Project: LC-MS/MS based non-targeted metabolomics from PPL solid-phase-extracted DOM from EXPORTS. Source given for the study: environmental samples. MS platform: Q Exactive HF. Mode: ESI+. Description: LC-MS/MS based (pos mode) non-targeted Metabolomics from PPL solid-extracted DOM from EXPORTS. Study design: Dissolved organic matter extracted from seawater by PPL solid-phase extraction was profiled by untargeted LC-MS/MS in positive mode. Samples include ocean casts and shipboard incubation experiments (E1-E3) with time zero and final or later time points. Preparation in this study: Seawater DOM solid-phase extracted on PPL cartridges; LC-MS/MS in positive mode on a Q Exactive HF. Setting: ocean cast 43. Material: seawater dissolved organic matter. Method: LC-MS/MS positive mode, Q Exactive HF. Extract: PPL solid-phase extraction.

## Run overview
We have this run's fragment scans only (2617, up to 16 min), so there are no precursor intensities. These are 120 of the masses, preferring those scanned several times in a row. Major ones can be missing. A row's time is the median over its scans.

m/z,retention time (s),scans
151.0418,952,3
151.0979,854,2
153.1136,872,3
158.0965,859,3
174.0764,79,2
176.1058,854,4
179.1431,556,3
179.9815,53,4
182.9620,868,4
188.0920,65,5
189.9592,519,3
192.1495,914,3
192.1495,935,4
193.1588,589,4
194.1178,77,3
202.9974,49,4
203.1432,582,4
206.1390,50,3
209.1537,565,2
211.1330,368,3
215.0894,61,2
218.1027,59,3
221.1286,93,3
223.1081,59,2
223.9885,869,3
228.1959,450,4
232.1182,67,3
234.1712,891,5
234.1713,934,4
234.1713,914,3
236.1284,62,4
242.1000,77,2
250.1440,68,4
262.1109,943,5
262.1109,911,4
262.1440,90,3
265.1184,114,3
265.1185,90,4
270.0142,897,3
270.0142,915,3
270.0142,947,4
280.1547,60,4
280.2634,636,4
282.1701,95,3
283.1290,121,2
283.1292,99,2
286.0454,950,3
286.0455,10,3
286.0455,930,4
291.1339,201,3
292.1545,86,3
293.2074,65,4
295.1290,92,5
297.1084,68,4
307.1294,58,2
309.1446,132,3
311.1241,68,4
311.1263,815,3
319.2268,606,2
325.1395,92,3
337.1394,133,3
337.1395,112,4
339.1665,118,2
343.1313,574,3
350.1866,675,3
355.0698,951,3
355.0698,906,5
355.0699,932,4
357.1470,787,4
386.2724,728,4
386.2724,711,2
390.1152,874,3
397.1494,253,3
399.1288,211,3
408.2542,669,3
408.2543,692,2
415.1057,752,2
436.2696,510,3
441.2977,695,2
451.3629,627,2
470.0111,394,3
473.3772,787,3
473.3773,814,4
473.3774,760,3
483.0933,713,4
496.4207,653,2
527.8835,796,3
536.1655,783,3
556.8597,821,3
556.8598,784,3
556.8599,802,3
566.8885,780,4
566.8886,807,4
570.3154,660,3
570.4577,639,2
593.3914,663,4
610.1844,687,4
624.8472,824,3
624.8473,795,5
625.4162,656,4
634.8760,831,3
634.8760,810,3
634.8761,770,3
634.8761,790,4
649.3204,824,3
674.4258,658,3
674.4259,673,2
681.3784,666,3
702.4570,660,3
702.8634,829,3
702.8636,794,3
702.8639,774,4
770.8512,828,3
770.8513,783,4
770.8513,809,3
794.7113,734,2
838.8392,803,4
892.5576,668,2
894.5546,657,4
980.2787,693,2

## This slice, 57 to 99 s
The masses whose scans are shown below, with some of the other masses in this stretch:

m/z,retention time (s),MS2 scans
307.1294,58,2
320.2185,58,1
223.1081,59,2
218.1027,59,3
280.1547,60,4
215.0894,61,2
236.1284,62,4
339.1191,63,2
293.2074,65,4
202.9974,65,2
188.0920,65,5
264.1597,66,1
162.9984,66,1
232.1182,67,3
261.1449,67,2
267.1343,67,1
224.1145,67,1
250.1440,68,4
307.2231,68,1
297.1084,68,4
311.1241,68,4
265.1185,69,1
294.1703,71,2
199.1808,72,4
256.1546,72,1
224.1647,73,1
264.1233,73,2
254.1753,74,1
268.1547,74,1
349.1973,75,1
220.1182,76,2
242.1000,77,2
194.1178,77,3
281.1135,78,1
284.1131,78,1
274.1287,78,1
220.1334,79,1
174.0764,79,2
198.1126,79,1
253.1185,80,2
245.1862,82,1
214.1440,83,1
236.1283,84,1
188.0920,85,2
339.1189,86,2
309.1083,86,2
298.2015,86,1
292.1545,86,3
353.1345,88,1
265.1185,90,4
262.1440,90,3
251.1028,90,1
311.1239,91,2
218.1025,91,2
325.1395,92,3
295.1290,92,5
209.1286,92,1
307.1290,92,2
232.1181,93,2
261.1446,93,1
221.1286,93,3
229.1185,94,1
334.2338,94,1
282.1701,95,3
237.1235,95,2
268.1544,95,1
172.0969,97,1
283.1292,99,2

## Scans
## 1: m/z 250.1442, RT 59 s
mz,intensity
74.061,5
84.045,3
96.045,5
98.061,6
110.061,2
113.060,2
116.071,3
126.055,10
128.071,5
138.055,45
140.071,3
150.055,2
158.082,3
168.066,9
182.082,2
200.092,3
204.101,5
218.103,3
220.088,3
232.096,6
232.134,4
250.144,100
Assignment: The ion is C14H20NO3+. Confidence 0.99.
Peaks: 74.061 = C3H8NO+ (loss of C11H12O2) | 84.045 = C4H6NO+ (loss of C10H14O2) | 96.045 = C5H6NO+ (loss of C9H14O2) | 98.061 = C5H8NO+ (loss of C9H12O2) | 110.061 = C6H8NO+ (loss of C8H12O2) | 113.060 = C6H9O2+ (loss of C8H11NO) | 116.071 = C5H10NO2+ (loss of C9H10O) | 126.055 = C6H8NO2+ (loss of C8H12O) | 128.071 = C6H10NO2+ (loss of C8H10O) | 138.055 = C7H8NO2+ (loss of C7H12O) | 140.071 = C7H10NO2+ (loss of C7H10O) | 150.055 = C8H8NO2+ (loss of C6H12O) | 158.082 = C7H12NO3+ (loss of C7H8) | 168.066 = C8H10NO3+ (loss of C6H10) | 182.082 = C9H12NO3+ (loss of C5H8) | 232.134 = C14H18NO2+ (loss of H2O) | 250.144 = C14H20NO3+ (precursor)

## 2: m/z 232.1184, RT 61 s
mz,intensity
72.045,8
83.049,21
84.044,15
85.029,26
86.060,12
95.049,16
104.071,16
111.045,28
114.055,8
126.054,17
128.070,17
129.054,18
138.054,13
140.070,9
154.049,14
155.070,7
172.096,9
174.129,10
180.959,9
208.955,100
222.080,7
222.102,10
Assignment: Tentative composition C10H18NO5+. This spectrum alone may not be enough to confirm it. Confidence 0.72.
Peaks: 72.045 = C3H6NO+ (loss of C7H12O4) | 83.049 = C5H7O+ (loss of C5H11NO4) | 84.044 = C4H6NO+ (loss of C6H12O4) | 85.029 = C4H5O2+ (loss of C6H13NO3) | 86.060 = C4H8NO+ (loss of C6H10O4) | 95.049 = C6H7O+ (loss of C4H11NO4) | 104.071 = C4H10NO2+ (loss of C6H8O3) | 111.045 = C6H7O2+ (loss of C4H11NO3) | 114.055 = C5H8NO2+ (loss of C5H10O3) | 126.054 = C6H8NO2+ (loss of C4H10O3) | 128.070 = C6H10NO2+ (loss of C4H8O3) | 129.054 = C6H9O3+ (loss of C4H9NO2) | 138.054 = C7H8NO2+ | 140.070 = C7H10NO2+ (loss of C3H8O3)

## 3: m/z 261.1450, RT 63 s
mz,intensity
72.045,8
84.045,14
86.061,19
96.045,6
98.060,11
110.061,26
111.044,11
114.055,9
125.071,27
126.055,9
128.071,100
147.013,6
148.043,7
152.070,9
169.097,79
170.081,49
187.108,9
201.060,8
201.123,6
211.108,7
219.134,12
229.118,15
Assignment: Ion C11H21N2O5+, likely [M+H]+ of C11H20N2O5; structure open. Confidence 0.96.
Peaks: 72.045 = C3H6NO+ (loss of C8H15NO4) | 84.045 = C4H6NO+ (loss of C7H15NO4) | 86.061 = C4H8NO+ (loss of C7H13NO4) | 96.045 = C5H6NO+ (loss of C6H15NO4) | 98.060 = C5H8NO+ (loss of C6H13NO4) | 110.061 = C6H8NO+ (loss of C5H13NO4) | 111.044 = C6H7O2+ (loss of C5H14N2O3) | 114.055 = C5H8NO2+ (loss of C6H13NO3) | 125.071 = C6H9N2O+ (loss of C5H12O4) | 126.055 = C6H8NO2+ (loss of C5H13NO3) | 128.071 = C6H10NO2+ (loss of C5H11NO3) | 152.070 = C8H10NO2+ | 169.097 = C8H13N2O2+ (loss of C3H8O3) | 170.081 = C8H12NO3+ (loss of C3H9NO2) | 187.108 = C8H15N2O3+ (loss of C3H6O2) | 201.123 = C9H17N2O3+ (loss of C2H4O2) | 211.108 = C10H15N2O3+ | 219.134 = C9H19N2O4+ (loss of C2H2O)

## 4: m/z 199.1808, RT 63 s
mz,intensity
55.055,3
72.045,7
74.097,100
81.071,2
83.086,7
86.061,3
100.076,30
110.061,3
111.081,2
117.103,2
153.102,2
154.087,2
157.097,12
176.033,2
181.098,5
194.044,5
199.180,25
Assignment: Ion C11H23N2O+, likely [M+H]+ of C11H22N2O; structure open. Confidence 0.93. Class: Organic carbonic acids and derivatives.
Possible structures for C11H22N2O [M+H]+ (probability): 3-cyclohexyl-1,1-diethylurea, CCN(CC)C(=O)NC1CCCCC1 0.20 | not listed 0.80
Peaks: 72.045 = C3H6NO+ (loss of C8H17N) | 74.097 = C4H12N+ (loss of C7H11NO) | 83.086 = C6H11+ (loss of C5H12N2O) | 100.076 = C5H10NO+ (loss of C6H13N) | 199.180 = C11H23N2O+ (precursor)

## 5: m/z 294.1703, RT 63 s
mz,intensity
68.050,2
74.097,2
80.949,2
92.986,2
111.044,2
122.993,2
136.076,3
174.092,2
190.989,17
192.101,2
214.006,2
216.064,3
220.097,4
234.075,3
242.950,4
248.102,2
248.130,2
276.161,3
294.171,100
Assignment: Tentative composition C16H24NO4+. This scan alone may not settle the call.

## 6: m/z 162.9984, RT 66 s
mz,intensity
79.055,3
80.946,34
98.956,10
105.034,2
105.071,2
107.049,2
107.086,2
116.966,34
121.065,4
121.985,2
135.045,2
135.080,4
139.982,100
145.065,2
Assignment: Likely inorganic or metal-containing ion. This scan alone may not settle the call. Confidence 0.78.

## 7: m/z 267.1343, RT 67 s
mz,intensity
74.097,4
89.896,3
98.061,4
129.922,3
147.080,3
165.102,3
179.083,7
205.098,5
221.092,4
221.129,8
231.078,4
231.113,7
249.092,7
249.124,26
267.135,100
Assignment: Ion C13H19N2O4+, likely [M+H]+ of C13H18N2O4; structure open. Confidence 0.88.
Possible structures for C13H18N2O4 [M+H]+ (probability): COc1cc(OC)nc(C2CCCCC2C(=O)O)n1 0.17 | not listed 0.83
Peaks: 74.097 = C4H12N+ (loss of C9H7NO4) | 98.061 = C5H8NO+ (loss of C8H11NO3) | 147.080 = C10H11O+ (loss of C3H8N2O3) | 165.102 = C9H13N2O+ (loss of C4H6O3) | 179.083 = C9H11N2O2+ (loss of C4H8O2) | 205.098 = C11H13N2O2+ (loss of C2H6O2) | 221.092 = C11H13N2O3+ (loss of C2H6O) | 221.129 = C12H17N2O2+ (loss of CH2O2) | 231.113 = C13H15N2O2+ (loss of 2 H2O) | 249.124 = C13H17N2O3+ (loss of H2O) | 267.135 = C13H19N2O4+ (precursor)

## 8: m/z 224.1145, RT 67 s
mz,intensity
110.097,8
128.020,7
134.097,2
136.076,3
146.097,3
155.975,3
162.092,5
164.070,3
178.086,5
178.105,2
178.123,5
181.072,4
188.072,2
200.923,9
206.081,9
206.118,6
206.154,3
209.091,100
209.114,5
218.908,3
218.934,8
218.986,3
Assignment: Unassigned.

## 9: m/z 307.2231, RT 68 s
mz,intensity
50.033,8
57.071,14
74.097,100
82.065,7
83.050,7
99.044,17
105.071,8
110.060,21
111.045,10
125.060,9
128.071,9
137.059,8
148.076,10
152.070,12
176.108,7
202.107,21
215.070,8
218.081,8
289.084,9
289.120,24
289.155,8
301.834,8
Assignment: Low-mass fragments fit 99.044 C5H7O2+, 82.065 C5H8N+, 74.097 C4H12N+.

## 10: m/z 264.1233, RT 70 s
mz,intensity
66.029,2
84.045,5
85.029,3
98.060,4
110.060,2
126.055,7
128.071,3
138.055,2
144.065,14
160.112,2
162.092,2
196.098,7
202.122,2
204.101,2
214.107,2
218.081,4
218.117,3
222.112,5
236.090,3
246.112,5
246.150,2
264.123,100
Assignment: Ion C14H18NO4+, likely [M+H]+ of C14H17NO4; structure open. Confidence 0.73.
Peaks: 84.045 = C4H6NO+ (loss of C10H12O3) | 85.029 = C4H5O2+ (loss of C10H13NO2) | 98.060 = C5H8NO+ (loss of C9H10O3) | 110.060 = C6H8NO+ (loss of C8H10O3) | 126.055 = C6H8NO2+ (loss of C8H10O2) | 128.071 = C6H10NO2+ (loss of C8H8O2) | 138.055 = C7H8NO2+ (loss of C7H10O2) | 144.065 = C6H10NO3+ (loss of C8H8O) | 160.112 = C11H14N+ (loss of C3H4O4) | 162.092 = C10H12NO+ (loss of C4H6O3) | 196.098 = C10H14NO3+ (loss of C4H4O) | 218.081 = C12H12NO3+ (loss of C2H6O) | 218.117 = C13H16NO2+ (loss of CH2O2) | 264.123 = C14H18NO4+ (precursor)

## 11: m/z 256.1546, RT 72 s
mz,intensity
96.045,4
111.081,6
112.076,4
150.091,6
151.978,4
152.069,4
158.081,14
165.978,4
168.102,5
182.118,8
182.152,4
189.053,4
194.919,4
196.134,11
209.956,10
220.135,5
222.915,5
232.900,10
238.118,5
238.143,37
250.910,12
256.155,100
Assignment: Tentative composition C13H22NO4+.

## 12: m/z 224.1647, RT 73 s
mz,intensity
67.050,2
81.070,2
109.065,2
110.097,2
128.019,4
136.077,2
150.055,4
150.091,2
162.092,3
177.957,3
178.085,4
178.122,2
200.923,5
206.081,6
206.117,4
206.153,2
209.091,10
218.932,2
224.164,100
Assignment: Tentative composition C13H22NO2+. This scan alone may not settle the call.

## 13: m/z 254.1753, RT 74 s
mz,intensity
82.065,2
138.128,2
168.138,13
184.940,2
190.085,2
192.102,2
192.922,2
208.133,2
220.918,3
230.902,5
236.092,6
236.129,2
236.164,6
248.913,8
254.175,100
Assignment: The ion is C14H24NO3+. Another ion of the same compound would help confirm this.

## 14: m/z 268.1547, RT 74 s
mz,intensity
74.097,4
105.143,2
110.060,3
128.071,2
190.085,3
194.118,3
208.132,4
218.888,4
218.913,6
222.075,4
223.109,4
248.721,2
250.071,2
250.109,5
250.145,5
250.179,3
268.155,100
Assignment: The ion is C14H22NO4+. This scan alone may not settle the call.

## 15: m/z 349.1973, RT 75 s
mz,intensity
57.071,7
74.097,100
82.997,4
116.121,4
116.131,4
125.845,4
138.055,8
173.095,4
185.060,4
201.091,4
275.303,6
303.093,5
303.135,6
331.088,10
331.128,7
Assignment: Low-mass fragments fit 74.097 C4H12N+, 57.071 C4H9+. Ranked ion formulas (unconfirmed): C15H29N2O7+ 0.21.

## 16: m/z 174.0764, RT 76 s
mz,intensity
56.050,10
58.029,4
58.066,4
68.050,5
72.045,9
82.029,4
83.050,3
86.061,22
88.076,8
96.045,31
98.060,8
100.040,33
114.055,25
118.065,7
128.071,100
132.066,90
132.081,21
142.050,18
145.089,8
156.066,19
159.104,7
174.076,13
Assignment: Ion C7H12NO4+, likely [M+H]+ of C7H11NO4; structure open. Confidence 0.98.
Peaks: 56.050 = C3H6N+ (loss of C4H6O4) | 58.029 = C2H4NO+ (loss of C5H8O3) | 58.066 = C3H8N+ (loss of C4H4O4) | 68.050 = C4H6N+ (loss of C3H6O4) | 72.045 = C3H6NO+ (loss of C4H6O3) | 82.029 = C4H4NO+ (loss of C3H8O3) | 86.061 = C4H8NO+ (loss of C3H4O3) | 88.076 = C4H10NO+ (loss of C3H2O3) | 96.045 = C5H6NO+ (loss of C2H6O3) | 98.060 = C5H8NO+ (loss of C2H4O3) | 100.040 = C4H6NO2+ (loss of C3H6O2) | 114.055 = C5H8NO2+ (loss of C2H4O2) | 128.071 = C6H10NO2+ (loss of CH2O2) | 132.066 = C5H10NO3+ (loss of C2H2O) | 142.050 = C6H8NO3+ (loss of CH4O) | 156.066 = C7H10NO3+ (loss of H2O) | 174.076 = C7H12NO4+ (precursor)

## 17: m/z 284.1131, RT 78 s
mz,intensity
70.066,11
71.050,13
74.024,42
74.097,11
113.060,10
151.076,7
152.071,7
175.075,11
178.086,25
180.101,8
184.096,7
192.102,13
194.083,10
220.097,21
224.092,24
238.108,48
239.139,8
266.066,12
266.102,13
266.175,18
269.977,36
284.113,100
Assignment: Ion C13H18NO6+, likely [M+H]+ of C13H17NO6; structure open. Confidence 0.93. Class: Carboxylic acids and derivatives.
Possible structures for C13H17NO6 [M+H]+ (probability): CC1(C)CC(=O)C(C=NC(CC(=O)O)C(=O)O)C(=O)C1 0.10 | CC(=CC=CC(=O)O)C1CNC(C(=O)O)C1CC(=O)O (in silico) 0.09 | not listed 0.81
Peaks: 70.066 = C4H8N+ | 71.050 = C4H7O+ | 74.024 = C2H4NO2+ | 74.097 = C4H12N+ | 113.060 = C6H9O2+ (loss of C7H9NO4) | 151.076 = C9H11O2+ (loss of C4H7NO4) | 152.071 = C8H10NO2+ (loss of C5H8O4) | 175.075 = C11H11O2+ (loss of C2H7NO4) | 178.086 = C10H12NO2+ (loss of C3H6O4) | 192.102 = C11H14NO2+ (loss of C2H4O4) | 194.083 = C10H12NO3+ (loss of C3H6O3) | 220.097 = C12H14NO3+ (loss of CH2O2 + H2O) | 224.092 = C11H14NO4+ (loss of C2H4O2) | 238.108 = C12H16NO4+ (loss of CH2O2) | 266.102 = C13H16NO5+ (loss of H2O) | 284.113 = C13H18NO6+ (precursor)

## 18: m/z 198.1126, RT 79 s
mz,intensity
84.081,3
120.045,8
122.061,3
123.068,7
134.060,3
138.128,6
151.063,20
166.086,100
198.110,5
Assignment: Ion C10H16NO3+, likely [M+H]+ of C10H15NO3; structure open. Confidence 0.97.
Peaks: 120.045 = C7H6NO+ | 151.063 = C8H9NO2+• | 166.086 = C9H12NO2+ (loss of CH4O)

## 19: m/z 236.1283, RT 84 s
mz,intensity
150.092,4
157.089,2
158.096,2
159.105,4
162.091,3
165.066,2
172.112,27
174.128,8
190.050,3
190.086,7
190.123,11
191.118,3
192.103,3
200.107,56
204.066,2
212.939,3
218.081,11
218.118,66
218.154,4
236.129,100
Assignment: Ion C13H18NO3+, likely [M+H]+ of C13H17NO3; structure open. Confidence 0.92.
Possible structures for C13H17NO3 [M+H]+ (probability): Virosine B, O=C1C=C2CC3C(O)CC2(O1)C1CCCCN31 0.08 | O=C1C=C2CC(O)C3CC2(O1)C1CCCCN31 0.04 | not listed 0.88
Peaks: 150.092 = C9H12NO+ (loss of C4H6O2) | 172.112 = C12H14N+ (loss of CH2O2 + H2O) | 174.128 = C12H16N+ (loss of CH2O3) | 190.086 = C11H12NO2+ (loss of C2H6O) | 190.123 = C12H16NO+ (loss of CH2O2) | 192.103 = C11H14NO2+ (loss of C2H4O) | 200.107 = C13H14NO+ (loss of 2 H2O) | 218.118 = C13H16NO2+ (loss of H2O) | 236.129 = C13H18NO3+ (precursor)

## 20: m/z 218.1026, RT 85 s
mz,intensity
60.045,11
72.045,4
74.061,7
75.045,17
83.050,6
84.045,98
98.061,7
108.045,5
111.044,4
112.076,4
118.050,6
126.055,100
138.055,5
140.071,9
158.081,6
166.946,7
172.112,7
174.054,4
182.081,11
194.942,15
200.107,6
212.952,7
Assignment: The ion is C9H16NO5+. Confidence 0.99.
Possible structures for C9H17NO6 [M+H-H2O]+ (probability): COCC1OC(O)C(NC(C)=O)C(O)C1O 0.16 | COC1C(CO)OC(O)C(NC(C)=O)C1O 0.05 | COC1C(O)C(CO)OC(O)C1NC(C)=O 0.03 | not listed 0.76
Peaks: 60.045 = C2H6NO+ (loss of C7H10O4) | 72.045 = C3H6NO+ (loss of C6H10O4) | 74.061 = C3H8NO+ (loss of C6H8O4) | 75.045 = C3H7O2+ (loss of C6H9NO3) | 83.050 = C5H7O+ (loss of C4H9NO4) | 84.045 = C4H6NO+ (loss of C5H10O4) | 98.061 = C5H8NO+ (loss of C4H8O4) | 108.045 = C6H6NO+ | 112.076 = C6H10NO+ (loss of C3H6O4) | 118.050 = C4H8NO3+ (loss of C5H8O2) | 126.055 = C6H8NO2+ (loss of C3H8O3) | 138.055 = C7H8NO2+ | 140.071 = C7H10NO2+ (loss of C2H6O3) | 158.081 = C7H12NO3+ (loss of C2H4O2) | 182.081 = C9H12NO3+ (loss of 2 H2O)

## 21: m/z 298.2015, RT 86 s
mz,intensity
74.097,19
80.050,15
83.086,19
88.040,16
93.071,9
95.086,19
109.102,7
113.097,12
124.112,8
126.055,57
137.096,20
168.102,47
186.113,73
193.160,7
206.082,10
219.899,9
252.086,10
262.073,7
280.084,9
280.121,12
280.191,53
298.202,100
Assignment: The ion is C16H28NO4+. Confidence 1.00.
Peaks: 74.097 = C4H12N+ | 80.050 = C5H6N+ | 83.086 = C6H11+ | 88.040 = C3H6NO2+ | 93.071 = C7H9+ | 95.086 = C7H11+ | 109.102 = C8H13+ (loss of C8H15NO4) | 113.097 = C7H13O+ (loss of C9H15NO3) | 124.112 = C8H14N+ (loss of C8H14O4) | 126.055 = C6H8NO2+ (loss of C10H20O2) | 137.096 = C9H13O+ (loss of C7H15NO3) | 168.102 = C9H14NO2+ (loss of C7H14O2) | 186.113 = C9H16NO3+ (loss of C7H12O) | 193.160 = C13H21O+ (loss of C3H7NO3) | 280.191 = C16H26NO3+ (loss of H2O) | 298.202 = C16H28NO4+ (precursor)

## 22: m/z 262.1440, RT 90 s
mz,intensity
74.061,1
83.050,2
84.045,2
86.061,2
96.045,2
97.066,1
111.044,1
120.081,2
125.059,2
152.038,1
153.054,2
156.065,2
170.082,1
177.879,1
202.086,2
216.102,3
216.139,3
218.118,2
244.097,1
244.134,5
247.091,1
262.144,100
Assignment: The ion is C15H20NO3+. Confidence 0.97.
Peaks: 74.061 = C3H8NO+ (loss of C12H12O2) | 83.050 = C5H7O+ (loss of C10H13NO2) | 84.045 = C4H6NO+ (loss of C11H14O2) | 86.061 = C4H8NO+ (loss of C11H12O2) | 96.045 = C5H6NO+ (loss of C10H14O2) | 97.066 = C6H9O+ (loss of C9H11NO2) | 111.044 = C6H7O2+ (loss of C9H13NO) | 120.081 = C8H10N+ (loss of C7H10O3) | 125.059 = C7H9O2+ (loss of C8H11NO) | 153.054 = C8H9O3+ (loss of C7H11N) | 156.065 = C7H10NO3+ (loss of C8H10) | 170.082 = C8H12NO3+ (loss of C7H8) | 202.086 = C12H12NO2+ (loss of C3H8O) | 216.139 = C14H18NO+ (loss of CH2O2) | 218.118 = C13H16NO2+ (loss of C2H4O) | 244.134 = C15H18NO2+ (loss of H2O) | 262.144 = C15H20NO3+ (precursor)

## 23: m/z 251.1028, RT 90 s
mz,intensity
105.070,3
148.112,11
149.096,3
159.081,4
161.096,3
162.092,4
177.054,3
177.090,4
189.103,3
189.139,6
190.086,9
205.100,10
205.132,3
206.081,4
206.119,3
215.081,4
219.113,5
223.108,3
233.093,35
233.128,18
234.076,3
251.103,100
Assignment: The ion is C12H15N2O4+. Confidence 0.98.
Peaks: 105.070 = C8H9+ (loss of C4H6N2O4) | 148.112 = C10H14N+ (loss of C2HNO4) | 149.096 = C10H13O+ (loss of C2H2N2O3) | 159.081 = C11H11O+ (loss of CH4N2O3) | 162.092 = C10H12NO+ (loss of C2H3NO3) | 177.054 = C10H9O3+ (loss of C2H6N2O) | 189.103 = C11H13N2O+ (loss of CH2O3) | 190.086 = C11H12NO2+ (loss of CH3NO2) | 206.081 = C11H12NO3+ (loss of CH3NO) | 215.081 = C12H11N2O2+ (loss of 2 H2O) | 223.108 = C11H15N2O3+ (loss of CO) | 233.093 = C12H13N2O3+ (loss of H2O) | 251.103 = C12H15N2O4+ (precursor)

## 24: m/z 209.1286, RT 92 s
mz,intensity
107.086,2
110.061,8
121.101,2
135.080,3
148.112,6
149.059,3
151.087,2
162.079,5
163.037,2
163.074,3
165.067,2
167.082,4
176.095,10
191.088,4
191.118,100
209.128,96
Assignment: The ion is C11H17N2O2+. Confidence 0.99.
Peaks: 110.061 = C6H8NO+ (loss of C5H9NO) | 148.112 = C10H14N+ (loss of CH3NO2) | 191.118 = C11H15N2O+ (loss of H2O) | 209.128 = C11H17N2O2+ (precursor)

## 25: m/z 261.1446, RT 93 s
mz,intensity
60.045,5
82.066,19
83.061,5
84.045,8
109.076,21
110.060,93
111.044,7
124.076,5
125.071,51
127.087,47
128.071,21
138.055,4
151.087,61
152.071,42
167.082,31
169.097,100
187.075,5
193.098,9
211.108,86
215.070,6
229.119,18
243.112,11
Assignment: Ion C11H21N2O5+, likely [M+H]+ of C11H20N2O5; structure open. Confidence 0.99. Class: Organooxygen compounds.
Peaks: 60.045 = C2H6NO+ | 82.066 = C5H8N+ (loss of C6H13NO5) | 83.061 = C4H7N2+ (loss of C7H14O5) | 84.045 = C4H6NO+ (loss of C7H15NO4) | 109.076 = C6H9N2+ (loss of C5H12O5) | 110.060 = C6H8NO+ (loss of C5H13NO4) | 111.044 = C6H7O2+ (loss of C5H14N2O3) | 124.076 = C7H10NO+ (loss of C4H11NO4) | 125.071 = C6H9N2O+ (loss of C5H12O4) | 127.087 = C6H11N2O+ (loss of C5H10O4) | 128.071 = C6H10NO2+ (loss of C5H11NO3) | 138.055 = C7H8NO2+ | 151.087 = C8H11N2O+ | 152.071 = C8H10NO2+ | 167.082 = C8H11N2O2+ | 169.097 = C8H13N2O2+ (loss of C3H8O3) | 193.098 = C10H13N2O2+ | 211.108 = C10H15N2O3+ | 229.119 = C10H17N2O4+ (loss of CH4O)

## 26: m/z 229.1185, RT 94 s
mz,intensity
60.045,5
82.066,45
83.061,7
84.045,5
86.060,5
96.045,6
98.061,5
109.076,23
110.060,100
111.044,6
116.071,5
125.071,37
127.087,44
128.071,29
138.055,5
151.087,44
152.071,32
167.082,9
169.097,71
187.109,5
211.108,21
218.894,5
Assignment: The ion is C10H17N2O4+. Confidence 1.00.
Peaks: 60.045 = C2H6NO+ (loss of C8H11NO3) | 82.066 = C5H8N+ (loss of C5H9NO4) | 83.061 = C4H7N2+ (loss of C6H10O4) | 84.045 = C4H6NO+ (loss of C6H11NO3) | 86.060 = C4H8NO+ (loss of C6H9NO3) | 96.045 = C5H6NO+ (loss of C5H11NO3) | 98.061 = C5H8NO+ (loss of C5H9NO3) | 109.076 = C6H9N2+ (loss of C4H8O4) | 110.060 = C6H8NO+ (loss of C4H9NO3) | 111.044 = C6H7O2+ (loss of C4H10N2O2) | 116.071 = C5H10NO2+ (loss of C5H7NO2) | 125.071 = C6H9N2O+ (loss of C4H8O3) | 127.087 = C6H11N2O+ (loss of C4H6O3) | 128.071 = C6H10NO2+ (loss of C4H7NO2) | 138.055 = C7H8NO2+ (loss of C3H9NO2) | 151.087 = C8H11N2O+ (loss of C2H6O3) | 152.071 = C8H10NO2+ (loss of C2H7NO2) | 167.082 = C8H11N2O2+ (loss of C2H6O2) | 169.097 = C8H13N2O2+ (loss of C2H4O2) | 187.109 = C8H15N2O3+ (loss of C2H2O) | 211.108 = C10H15N2O3+ (loss of H2O)

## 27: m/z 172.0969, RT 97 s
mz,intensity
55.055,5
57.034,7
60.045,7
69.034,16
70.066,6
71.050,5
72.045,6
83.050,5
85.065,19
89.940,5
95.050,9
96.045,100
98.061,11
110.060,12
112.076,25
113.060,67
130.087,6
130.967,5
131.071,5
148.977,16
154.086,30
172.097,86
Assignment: The ion is C8H14NO3+. Confidence 0.99.
Peaks: 55.055 = C4H7+ (loss of C4H7NO3) | 57.034 = C3H5O+ (loss of C5H9NO2) | 60.045 = C2H6NO+ (loss of C6H8O2) | 69.034 = C4H5O+ (loss of C4H9NO2) | 70.066 = C4H8N+ (loss of C4H6O3) | 71.050 = C4H7O+ (loss of C4H7NO2) | 72.045 = C3H6NO+ (loss of C5H8O2) | 83.050 = C5H7O+ (loss of C3H7NO2) | 85.065 = C5H9O+ (loss of C3H5NO2) | 95.050 = C6H7O+ (loss of C2H7NO2) | 96.045 = C5H6NO+ (loss of C3H8O2) | 98.061 = C5H8NO+ (loss of C3H6O2) | 110.060 = C6H8NO+ (loss of C2H6O2) | 112.076 = C6H10NO+ (loss of C2H4O2) | 113.060 = C6H9O2+ (loss of C2H5NO) | 130.087 = C6H12NO2+ (loss of C2H2O) | 131.071 = C6H11O3+ (loss of C2H3N) | 154.086 = C8H12NO2+ (loss of H2O) | 172.097 = C8H14NO3+ (precursor)

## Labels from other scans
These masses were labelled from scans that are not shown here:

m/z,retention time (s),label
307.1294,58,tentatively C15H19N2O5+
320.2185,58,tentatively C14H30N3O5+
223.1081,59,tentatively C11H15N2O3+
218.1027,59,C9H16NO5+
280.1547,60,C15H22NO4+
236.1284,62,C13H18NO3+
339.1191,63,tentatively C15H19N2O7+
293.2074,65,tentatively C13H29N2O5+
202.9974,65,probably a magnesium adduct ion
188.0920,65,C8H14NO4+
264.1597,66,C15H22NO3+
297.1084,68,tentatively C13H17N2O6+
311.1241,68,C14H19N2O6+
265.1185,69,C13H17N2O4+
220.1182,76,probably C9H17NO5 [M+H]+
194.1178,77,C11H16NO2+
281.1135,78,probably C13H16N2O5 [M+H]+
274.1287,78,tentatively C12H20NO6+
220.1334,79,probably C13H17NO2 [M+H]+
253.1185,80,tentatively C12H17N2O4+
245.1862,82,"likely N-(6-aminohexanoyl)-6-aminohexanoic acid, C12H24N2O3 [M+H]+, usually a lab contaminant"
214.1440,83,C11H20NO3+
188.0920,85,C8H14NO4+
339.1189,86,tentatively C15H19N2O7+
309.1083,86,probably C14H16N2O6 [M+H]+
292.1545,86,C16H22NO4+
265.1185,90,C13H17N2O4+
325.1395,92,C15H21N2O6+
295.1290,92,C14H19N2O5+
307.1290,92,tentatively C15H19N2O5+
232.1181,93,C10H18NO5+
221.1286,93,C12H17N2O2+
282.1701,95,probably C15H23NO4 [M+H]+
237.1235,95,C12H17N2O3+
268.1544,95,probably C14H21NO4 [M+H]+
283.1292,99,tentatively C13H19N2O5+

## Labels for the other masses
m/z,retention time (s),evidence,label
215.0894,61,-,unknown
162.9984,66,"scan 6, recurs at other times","probably an inorganic or metal-containing ion (perhaps background, or a peak's tail)"
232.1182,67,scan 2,tentatively C10H18NO5+
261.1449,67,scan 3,probably C11H20N2O5 [M+H]+
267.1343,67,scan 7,probably C13H18N2O4 [M+H]+
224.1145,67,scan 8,unknown
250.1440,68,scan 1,C14H20NO3+
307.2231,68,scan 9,unknown
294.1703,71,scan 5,tentatively C16H24NO4+
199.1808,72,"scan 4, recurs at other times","probably C11H22N2O [M+H]+ (perhaps background, or a peak's tail)"
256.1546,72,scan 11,tentatively C13H22NO4+
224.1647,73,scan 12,tentatively C13H22NO2+
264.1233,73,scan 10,probably C14H17NO4 [M+H]+
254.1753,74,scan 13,probably C14H24NO3+
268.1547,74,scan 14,probably C14H22NO4+
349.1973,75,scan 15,unknown
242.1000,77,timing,probably [M+Na]+ of the molecule that gives 220.1182 (C9H17NO5)
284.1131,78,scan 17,probably C13H17NO6 [M+H]+
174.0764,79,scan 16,probably C7H11NO4 [M+H]+
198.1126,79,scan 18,probably C10H15NO3 [M+H]+
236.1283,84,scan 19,probably C13H17NO3 [M+H]+
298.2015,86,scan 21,C16H28NO4+
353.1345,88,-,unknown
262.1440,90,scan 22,C15H20NO3+
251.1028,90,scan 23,C12H15N2O4+
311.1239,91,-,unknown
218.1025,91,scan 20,C9H16NO5+
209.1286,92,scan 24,C11H17N2O2+
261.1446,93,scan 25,probably C11H20N2O5 [M+H]+
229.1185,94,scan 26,C10H17N2O4+
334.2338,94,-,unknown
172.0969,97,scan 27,C8H14NO3+

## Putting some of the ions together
- At 76 s, 2 masses probably come from one molecule, C9H17NO5: 220.1182 [M+H]+ and 242.1000 [M+Na]+.